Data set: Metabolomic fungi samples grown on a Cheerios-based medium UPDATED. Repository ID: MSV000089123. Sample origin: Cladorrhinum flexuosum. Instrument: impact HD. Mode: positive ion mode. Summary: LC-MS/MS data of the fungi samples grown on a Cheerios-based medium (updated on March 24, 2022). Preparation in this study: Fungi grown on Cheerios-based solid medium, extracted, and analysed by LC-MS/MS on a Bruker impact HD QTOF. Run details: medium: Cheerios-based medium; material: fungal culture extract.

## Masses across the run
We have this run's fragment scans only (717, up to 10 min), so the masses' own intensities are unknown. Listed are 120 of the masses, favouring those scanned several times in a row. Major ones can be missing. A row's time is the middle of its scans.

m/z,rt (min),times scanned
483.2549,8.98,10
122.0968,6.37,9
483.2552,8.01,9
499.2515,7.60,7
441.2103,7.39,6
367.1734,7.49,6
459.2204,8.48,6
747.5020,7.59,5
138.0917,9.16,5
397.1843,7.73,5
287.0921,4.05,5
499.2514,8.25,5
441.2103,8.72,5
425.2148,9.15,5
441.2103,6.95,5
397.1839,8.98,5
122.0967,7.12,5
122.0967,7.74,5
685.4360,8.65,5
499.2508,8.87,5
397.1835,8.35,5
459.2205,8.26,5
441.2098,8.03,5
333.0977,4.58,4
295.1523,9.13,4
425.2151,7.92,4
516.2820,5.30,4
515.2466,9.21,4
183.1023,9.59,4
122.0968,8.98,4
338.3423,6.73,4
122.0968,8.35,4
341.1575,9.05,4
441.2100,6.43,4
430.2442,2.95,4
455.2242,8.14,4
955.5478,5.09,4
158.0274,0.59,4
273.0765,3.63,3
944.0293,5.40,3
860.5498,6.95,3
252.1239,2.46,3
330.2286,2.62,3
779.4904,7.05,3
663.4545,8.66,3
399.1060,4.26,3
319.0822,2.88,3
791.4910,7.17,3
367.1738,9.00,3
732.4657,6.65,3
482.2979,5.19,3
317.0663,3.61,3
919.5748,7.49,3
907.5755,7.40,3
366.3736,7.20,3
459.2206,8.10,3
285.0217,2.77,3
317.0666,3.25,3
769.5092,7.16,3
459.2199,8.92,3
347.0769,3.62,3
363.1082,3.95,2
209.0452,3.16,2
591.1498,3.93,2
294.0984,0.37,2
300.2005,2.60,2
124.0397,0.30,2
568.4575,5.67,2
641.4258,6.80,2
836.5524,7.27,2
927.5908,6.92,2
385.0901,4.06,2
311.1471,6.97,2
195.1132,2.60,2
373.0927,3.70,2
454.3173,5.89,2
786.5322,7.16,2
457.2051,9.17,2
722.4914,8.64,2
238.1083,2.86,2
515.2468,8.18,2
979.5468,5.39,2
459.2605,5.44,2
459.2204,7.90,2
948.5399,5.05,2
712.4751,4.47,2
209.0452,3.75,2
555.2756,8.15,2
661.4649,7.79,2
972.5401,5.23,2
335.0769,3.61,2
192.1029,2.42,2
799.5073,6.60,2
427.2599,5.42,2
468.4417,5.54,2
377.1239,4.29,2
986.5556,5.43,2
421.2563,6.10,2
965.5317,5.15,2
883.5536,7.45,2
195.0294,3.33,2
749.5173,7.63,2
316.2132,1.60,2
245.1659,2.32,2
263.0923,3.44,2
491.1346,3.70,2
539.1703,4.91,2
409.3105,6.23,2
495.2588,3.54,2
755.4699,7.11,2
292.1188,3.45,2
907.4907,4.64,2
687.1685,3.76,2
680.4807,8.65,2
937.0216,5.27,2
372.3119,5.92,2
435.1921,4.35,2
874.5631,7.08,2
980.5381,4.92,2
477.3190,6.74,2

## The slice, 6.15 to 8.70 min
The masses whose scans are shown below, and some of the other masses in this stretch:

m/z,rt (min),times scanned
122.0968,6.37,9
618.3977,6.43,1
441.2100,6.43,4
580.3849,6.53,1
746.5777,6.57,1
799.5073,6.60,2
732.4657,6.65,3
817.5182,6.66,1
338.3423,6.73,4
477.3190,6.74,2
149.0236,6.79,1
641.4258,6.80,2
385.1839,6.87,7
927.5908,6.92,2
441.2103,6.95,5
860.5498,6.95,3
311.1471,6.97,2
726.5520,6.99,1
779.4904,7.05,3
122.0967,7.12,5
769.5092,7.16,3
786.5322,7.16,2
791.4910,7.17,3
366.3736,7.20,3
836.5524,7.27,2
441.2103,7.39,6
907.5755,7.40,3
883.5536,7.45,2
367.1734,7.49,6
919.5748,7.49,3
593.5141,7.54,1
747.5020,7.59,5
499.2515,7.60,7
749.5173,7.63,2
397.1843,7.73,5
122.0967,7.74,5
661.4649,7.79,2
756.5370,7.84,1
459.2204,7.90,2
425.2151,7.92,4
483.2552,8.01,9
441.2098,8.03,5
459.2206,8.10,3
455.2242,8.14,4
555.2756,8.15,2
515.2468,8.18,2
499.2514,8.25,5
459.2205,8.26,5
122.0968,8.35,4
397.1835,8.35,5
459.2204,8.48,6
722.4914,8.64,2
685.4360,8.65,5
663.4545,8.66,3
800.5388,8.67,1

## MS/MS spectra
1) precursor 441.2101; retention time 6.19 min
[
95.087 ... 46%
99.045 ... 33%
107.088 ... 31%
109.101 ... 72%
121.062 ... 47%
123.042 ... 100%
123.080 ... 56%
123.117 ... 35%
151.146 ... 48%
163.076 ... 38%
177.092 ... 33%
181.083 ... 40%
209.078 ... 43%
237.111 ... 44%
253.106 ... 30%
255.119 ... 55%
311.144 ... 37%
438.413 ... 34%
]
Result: Likely formula C20H34O9 ([M+Na]+, ion C20H34NaO9+). This scan alone may not settle the call.
Annotated peaks: 99.045 = C5H7O2+; 109.101 = C8H13+; 121.062 = C6H10NaO+; 123.117 = C9H15+; 163.076 = C10H11O2+; 177.092 = C11H13O2+; 237.111 = C11H18NaO4+; 253.106 = C11H18NaO5+

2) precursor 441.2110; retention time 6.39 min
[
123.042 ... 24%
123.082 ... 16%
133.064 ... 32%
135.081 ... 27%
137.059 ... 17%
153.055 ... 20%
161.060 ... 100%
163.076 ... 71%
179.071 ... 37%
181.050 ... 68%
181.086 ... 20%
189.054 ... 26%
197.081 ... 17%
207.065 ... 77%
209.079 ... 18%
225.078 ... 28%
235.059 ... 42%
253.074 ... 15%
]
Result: Likely formula C20H34O9 ([M+Na]+, ion C20H34NaO9+). This scan alone may not settle the call.
Annotated peaks: 135.081 = C9H11O+; 153.055 = C8H9O3+; 161.060 = C10H9O2+; 163.076 = C10H11O2+; 179.071 = C10H11O3+; 181.050 = C9H9O4+; 181.086 = C10H13O3+; 189.054 = C11H9O3+; 197.081 = C10H13O4+; 207.065 = C11H11O4+; 209.079 = C9H14NaO4+; 235.059 = C10H12NaO5+

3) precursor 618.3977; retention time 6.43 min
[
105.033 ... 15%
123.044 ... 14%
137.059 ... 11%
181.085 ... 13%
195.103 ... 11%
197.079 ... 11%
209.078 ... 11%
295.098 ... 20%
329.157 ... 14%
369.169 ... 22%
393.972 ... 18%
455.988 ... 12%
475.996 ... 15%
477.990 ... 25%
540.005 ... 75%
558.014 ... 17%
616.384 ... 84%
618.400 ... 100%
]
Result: Not annotated.

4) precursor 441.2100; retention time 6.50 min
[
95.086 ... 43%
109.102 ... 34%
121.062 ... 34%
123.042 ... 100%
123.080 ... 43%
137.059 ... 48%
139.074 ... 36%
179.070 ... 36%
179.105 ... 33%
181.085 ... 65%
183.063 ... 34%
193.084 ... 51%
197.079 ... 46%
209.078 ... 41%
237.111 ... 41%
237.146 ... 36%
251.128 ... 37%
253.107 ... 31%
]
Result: Likely formula C20H34O9 ([M+Na]+, ion C20H34NaO9+). This scan alone may not settle the call.
Annotated peaks: 95.086 = C7H11+; 109.102 = C8H13+; 121.062 = C6H10NaO+; 139.074 = C6H12NaO2+; 179.070 = C10H11O3+; 179.105 = C9H16NaO2+; 181.085 = C8H14NaO3+; 183.063 = C7H12NaO4+; 193.084 = C9H14NaO3+; 197.079 = C8H14NaO4+; 209.078 = C9H14NaO4+; 237.111 = C11H18NaO4+; 237.146 = C12H22NaO3+; 251.128 = C14H19O4+; 253.107 = C13H17O5+

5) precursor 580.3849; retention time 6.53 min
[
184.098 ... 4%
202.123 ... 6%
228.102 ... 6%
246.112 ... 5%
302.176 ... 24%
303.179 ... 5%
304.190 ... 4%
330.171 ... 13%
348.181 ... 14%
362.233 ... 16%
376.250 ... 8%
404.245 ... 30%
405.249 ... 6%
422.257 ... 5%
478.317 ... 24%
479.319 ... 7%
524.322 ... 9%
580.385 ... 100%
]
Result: Mass differences fit C4H8 to 524.322. Ranked ion formulas (unconfirmed): C32H54NO8+ 0.41.

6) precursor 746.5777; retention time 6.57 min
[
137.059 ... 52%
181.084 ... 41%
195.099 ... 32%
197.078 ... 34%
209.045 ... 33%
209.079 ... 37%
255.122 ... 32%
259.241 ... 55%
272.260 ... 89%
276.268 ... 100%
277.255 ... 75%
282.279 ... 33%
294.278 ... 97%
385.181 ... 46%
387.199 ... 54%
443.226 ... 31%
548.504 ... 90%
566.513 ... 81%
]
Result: Ion formula C41H80NO10+; adduct and structure open. This scan alone may not settle the call.

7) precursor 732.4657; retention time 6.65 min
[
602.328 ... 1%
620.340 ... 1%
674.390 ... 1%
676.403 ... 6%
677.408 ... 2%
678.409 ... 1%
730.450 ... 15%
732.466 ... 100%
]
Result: Mass differences fit C4H8 to 676.403. Ranked ion formulas (unconfirmed): C48H62NO5+ 0.14.

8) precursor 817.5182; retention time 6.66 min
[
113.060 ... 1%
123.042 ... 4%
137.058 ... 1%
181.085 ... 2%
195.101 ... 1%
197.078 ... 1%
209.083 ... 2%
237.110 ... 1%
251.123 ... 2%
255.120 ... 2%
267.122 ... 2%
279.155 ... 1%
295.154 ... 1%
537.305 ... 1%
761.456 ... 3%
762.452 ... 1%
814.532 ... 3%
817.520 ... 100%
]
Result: Mass differences fit C4H8 to 761.456.

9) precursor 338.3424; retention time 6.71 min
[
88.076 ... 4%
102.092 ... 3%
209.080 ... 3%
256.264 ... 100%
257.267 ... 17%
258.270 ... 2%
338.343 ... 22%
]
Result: [M+H]+ of C22H43NO; probably N-cyclohexylhexadecanamide, CCCCCCCCCCCCCCCC(=O)NC1CCCCC1 or a near isomer.
Annotated peaks: 256.264 = C16H34NO+; 338.343 = C22H44NO+ precursor

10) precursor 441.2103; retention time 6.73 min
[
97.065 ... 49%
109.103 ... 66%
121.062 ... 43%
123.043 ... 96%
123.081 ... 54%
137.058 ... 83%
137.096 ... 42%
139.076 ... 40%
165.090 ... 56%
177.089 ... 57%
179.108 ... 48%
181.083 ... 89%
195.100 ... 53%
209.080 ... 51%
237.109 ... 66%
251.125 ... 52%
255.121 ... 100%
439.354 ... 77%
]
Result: Likely formula C20H34O9 ([M+Na]+, ion C20H34NaO9+). This scan alone may not settle the call.
Annotated peaks: 97.065 = C6H9O+; 137.096 = C9H13O+; 139.076 = C8H11O2+; 177.089 = C9H14NaO2+; 179.108 = C11H15O2+; 195.100 = C9H16NaO3+; 209.080 = C9H14NaO4+; 251.125 = C12H20NaO4+; 255.121 = C11H20NaO5+

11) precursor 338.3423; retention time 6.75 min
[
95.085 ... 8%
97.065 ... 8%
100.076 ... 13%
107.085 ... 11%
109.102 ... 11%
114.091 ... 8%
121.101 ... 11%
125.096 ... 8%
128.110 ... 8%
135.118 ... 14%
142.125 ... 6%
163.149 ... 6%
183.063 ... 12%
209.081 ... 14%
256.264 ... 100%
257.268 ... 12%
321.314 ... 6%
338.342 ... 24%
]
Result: Likely formula C22H43NO ([M+H]+, ion C22H44NO+).
Annotated peaks: 95.085 = C7H11+; 97.065 = C6H9O+; 100.076 = C5H10NO+; 107.085 = C8H11+; 109.102 = C8H13+; 121.101 = C9H13+; 125.096 = C8H13O+; 135.118 = C10H15+; 163.149 = C12H19+; 256.264 = C16H34NO+; 338.342 = C22H44NO+ precursor

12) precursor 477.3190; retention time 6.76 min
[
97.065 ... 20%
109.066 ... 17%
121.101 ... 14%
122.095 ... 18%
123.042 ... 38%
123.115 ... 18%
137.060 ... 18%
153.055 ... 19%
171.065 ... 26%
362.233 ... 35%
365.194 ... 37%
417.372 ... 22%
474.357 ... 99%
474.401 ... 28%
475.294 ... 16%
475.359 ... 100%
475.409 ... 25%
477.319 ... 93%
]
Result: Best ion formula, uncertain: C26H46NaO6+. This scan alone may not settle the call.

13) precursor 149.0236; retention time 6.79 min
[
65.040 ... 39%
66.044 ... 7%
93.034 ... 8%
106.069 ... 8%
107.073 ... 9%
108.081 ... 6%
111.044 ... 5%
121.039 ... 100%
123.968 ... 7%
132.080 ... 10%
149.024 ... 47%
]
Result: Ion formula C8H5O3+; adduct and structure open. Some main peaks are unassigned, so the spectrum may be mixed.

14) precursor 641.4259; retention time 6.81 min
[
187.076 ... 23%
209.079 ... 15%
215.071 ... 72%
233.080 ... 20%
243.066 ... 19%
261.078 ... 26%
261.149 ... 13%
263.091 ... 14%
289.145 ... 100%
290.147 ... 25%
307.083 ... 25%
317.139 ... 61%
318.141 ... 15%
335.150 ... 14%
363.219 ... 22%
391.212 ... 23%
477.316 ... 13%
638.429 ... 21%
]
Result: Best ion formula, uncertain: C35H61O10+. Another ion of the same compound would help confirm this.
Annotated peaks: 187.076 = C12H11O2+; 215.071 = C13H11O3+; 243.066 = C14H11O4+; 261.149 = C16H21O3+; 289.145 = C17H21O4+; 307.083 = C15H15O7+; 317.139 = C18H21O5+; 335.150 = C18H23O6+; 363.219 = C21H31O5+

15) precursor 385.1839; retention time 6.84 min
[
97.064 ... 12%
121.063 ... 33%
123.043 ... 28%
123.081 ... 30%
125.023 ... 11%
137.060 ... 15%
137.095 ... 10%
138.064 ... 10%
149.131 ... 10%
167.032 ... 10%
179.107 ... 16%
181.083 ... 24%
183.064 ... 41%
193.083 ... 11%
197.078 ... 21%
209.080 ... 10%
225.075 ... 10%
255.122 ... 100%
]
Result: Unknown.

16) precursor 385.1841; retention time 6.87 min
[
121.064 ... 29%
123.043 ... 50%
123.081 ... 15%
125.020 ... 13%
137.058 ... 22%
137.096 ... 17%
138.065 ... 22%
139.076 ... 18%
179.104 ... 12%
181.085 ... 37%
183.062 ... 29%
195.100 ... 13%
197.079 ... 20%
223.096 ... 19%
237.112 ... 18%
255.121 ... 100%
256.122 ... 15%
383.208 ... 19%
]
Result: No confident match or formula.

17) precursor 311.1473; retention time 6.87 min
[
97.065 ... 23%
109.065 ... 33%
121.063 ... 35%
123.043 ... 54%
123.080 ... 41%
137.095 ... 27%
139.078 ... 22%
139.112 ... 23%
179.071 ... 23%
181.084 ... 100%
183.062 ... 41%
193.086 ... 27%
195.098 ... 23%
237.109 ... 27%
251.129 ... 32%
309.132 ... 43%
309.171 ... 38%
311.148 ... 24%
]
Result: Best ion formula, uncertain: C14H24NaO6+.
Annotated peaks: 97.065 = C6H9O+; 109.065 = C7H9O+; 121.063 = C6H10NaO+; 139.112 = C9H15O+; 181.084 = C8H14NaO3+; 193.086 = C11H13O3+; 251.129 = C14H19O4+; 311.148 = C14H24NaO6+ precursor

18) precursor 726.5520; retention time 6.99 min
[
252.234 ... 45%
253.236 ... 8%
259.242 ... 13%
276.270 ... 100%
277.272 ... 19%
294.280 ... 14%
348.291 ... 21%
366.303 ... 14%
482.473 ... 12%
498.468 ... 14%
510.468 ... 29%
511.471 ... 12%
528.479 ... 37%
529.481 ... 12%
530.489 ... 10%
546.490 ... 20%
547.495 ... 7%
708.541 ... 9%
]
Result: Likely the lipid HexCer 35:3;O3 (C41H75NO9, [M+H]+).
Annotated peaks: 252.234 = C16H30NO+; 259.242 = C19H31+; 276.270 = C19H34N+; 294.280 = C19H36NO+; 348.291 = C22H38NO2+; 366.303 = C22H40NO3+; 482.473 = C34H60N+; 498.468 = C34H60NO+; 528.479 = C35H62NO2+; 546.490 = C35H64NO3+; 708.541 = C41H74NO8+

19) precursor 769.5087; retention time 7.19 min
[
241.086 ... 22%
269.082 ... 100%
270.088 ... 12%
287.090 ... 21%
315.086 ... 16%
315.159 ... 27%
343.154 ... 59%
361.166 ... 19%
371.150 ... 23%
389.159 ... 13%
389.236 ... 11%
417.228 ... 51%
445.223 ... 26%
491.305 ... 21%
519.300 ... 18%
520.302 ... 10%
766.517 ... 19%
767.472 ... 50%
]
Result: Best ion formula, uncertain: C42H73O12+. Another ion of the same compound would help confirm this.
Annotated peaks: 269.082 = C16H13O4+; 315.159 = C19H23O4+; 343.154 = C20H23O5+; 361.166 = C20H25O6+; 371.150 = C21H23O6+; 417.228 = C24H33O6+

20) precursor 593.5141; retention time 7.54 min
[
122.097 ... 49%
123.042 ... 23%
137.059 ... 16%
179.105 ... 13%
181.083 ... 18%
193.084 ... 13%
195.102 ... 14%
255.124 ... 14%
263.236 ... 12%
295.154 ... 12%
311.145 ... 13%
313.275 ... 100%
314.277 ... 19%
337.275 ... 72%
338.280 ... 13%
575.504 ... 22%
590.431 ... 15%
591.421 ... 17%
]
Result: Best ion formula, uncertain: C37H69O5+.

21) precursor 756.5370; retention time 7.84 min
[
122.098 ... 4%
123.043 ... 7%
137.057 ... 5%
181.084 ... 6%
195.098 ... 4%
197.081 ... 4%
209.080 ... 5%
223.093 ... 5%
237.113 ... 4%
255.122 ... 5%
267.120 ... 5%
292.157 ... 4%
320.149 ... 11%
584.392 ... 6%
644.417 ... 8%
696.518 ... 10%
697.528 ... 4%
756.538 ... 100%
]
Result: Mass differences fit C2H4O2 to 696.518. Low-mass fragments fit 122.098 C8H12N+.

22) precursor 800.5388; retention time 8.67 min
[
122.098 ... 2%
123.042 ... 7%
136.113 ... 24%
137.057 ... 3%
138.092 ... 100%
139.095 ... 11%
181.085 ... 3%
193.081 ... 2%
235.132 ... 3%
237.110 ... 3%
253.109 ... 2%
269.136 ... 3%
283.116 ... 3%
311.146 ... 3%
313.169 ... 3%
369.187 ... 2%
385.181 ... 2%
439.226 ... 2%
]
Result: Low-mass fragments fit 138.092 C8H12NO+, 136.113 C9H14N+.

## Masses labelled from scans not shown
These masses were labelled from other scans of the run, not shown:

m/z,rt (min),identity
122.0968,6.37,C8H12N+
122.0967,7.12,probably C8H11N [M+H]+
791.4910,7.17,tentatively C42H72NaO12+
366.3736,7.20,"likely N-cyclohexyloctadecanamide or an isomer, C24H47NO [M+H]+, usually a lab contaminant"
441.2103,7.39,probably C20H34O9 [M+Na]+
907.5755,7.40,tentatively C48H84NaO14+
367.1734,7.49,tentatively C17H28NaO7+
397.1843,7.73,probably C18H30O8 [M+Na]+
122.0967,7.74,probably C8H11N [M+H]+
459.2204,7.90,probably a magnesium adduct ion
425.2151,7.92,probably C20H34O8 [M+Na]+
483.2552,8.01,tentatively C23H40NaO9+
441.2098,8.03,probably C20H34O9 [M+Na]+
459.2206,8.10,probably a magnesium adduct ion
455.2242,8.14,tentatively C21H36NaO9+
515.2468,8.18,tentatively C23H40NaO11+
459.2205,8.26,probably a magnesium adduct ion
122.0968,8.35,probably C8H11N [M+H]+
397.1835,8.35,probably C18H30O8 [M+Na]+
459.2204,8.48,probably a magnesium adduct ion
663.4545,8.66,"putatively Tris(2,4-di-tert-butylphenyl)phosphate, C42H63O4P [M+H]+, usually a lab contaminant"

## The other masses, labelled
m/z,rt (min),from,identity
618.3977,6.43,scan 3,unlabelled
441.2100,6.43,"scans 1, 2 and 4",probably C20H34O9 [M+Na]+
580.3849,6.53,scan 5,unlabelled
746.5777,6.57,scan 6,probably C41H80NO10+
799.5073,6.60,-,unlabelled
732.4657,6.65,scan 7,unlabelled
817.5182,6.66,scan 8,unlabelled
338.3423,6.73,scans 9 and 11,"likely N-cyclohexylhexadecanamide or an isomer, C22H43NO [M+H]+, usually a lab contaminant"
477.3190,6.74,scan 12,tentatively C26H46NaO6+
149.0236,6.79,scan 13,probably C8H5O3+ (the spectrum may be mixed)
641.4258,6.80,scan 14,tentatively C35H61O10+
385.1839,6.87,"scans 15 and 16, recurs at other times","unlabelled (perhaps background, or a peak's tail)"
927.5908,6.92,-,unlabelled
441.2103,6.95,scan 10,probably C20H34O9 [M+Na]+
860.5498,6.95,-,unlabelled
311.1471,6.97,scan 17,tentatively C14H24NaO6+
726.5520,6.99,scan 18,"likely HexCer 35:3;O3, C41H75NO9 [M+H]+"
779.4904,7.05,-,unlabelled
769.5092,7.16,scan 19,tentatively C42H73O12+
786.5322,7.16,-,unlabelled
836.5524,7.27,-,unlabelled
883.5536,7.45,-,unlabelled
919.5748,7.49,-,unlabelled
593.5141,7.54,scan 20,tentatively C37H69O5+
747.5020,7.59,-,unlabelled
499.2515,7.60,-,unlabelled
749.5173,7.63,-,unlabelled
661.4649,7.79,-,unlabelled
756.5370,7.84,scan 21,unlabelled
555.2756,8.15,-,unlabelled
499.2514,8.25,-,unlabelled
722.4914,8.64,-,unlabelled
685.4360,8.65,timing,"probably [M+Na]+ of the molecule that gives 663.4545 (putatively Tris(2,4-di-tert-butylphenyl)phosphate), usually a lab contaminant"
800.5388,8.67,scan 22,unlabelled

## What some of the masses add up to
- At 8.66 min, 2 masses probably come from one molecule, putatively Tris(2,4-di-tert-butylphenyl)phosphate (C42H63O4P), usually a lab contaminant: 663.4545 [M+H]+ and 685.4360 [M+Na]+.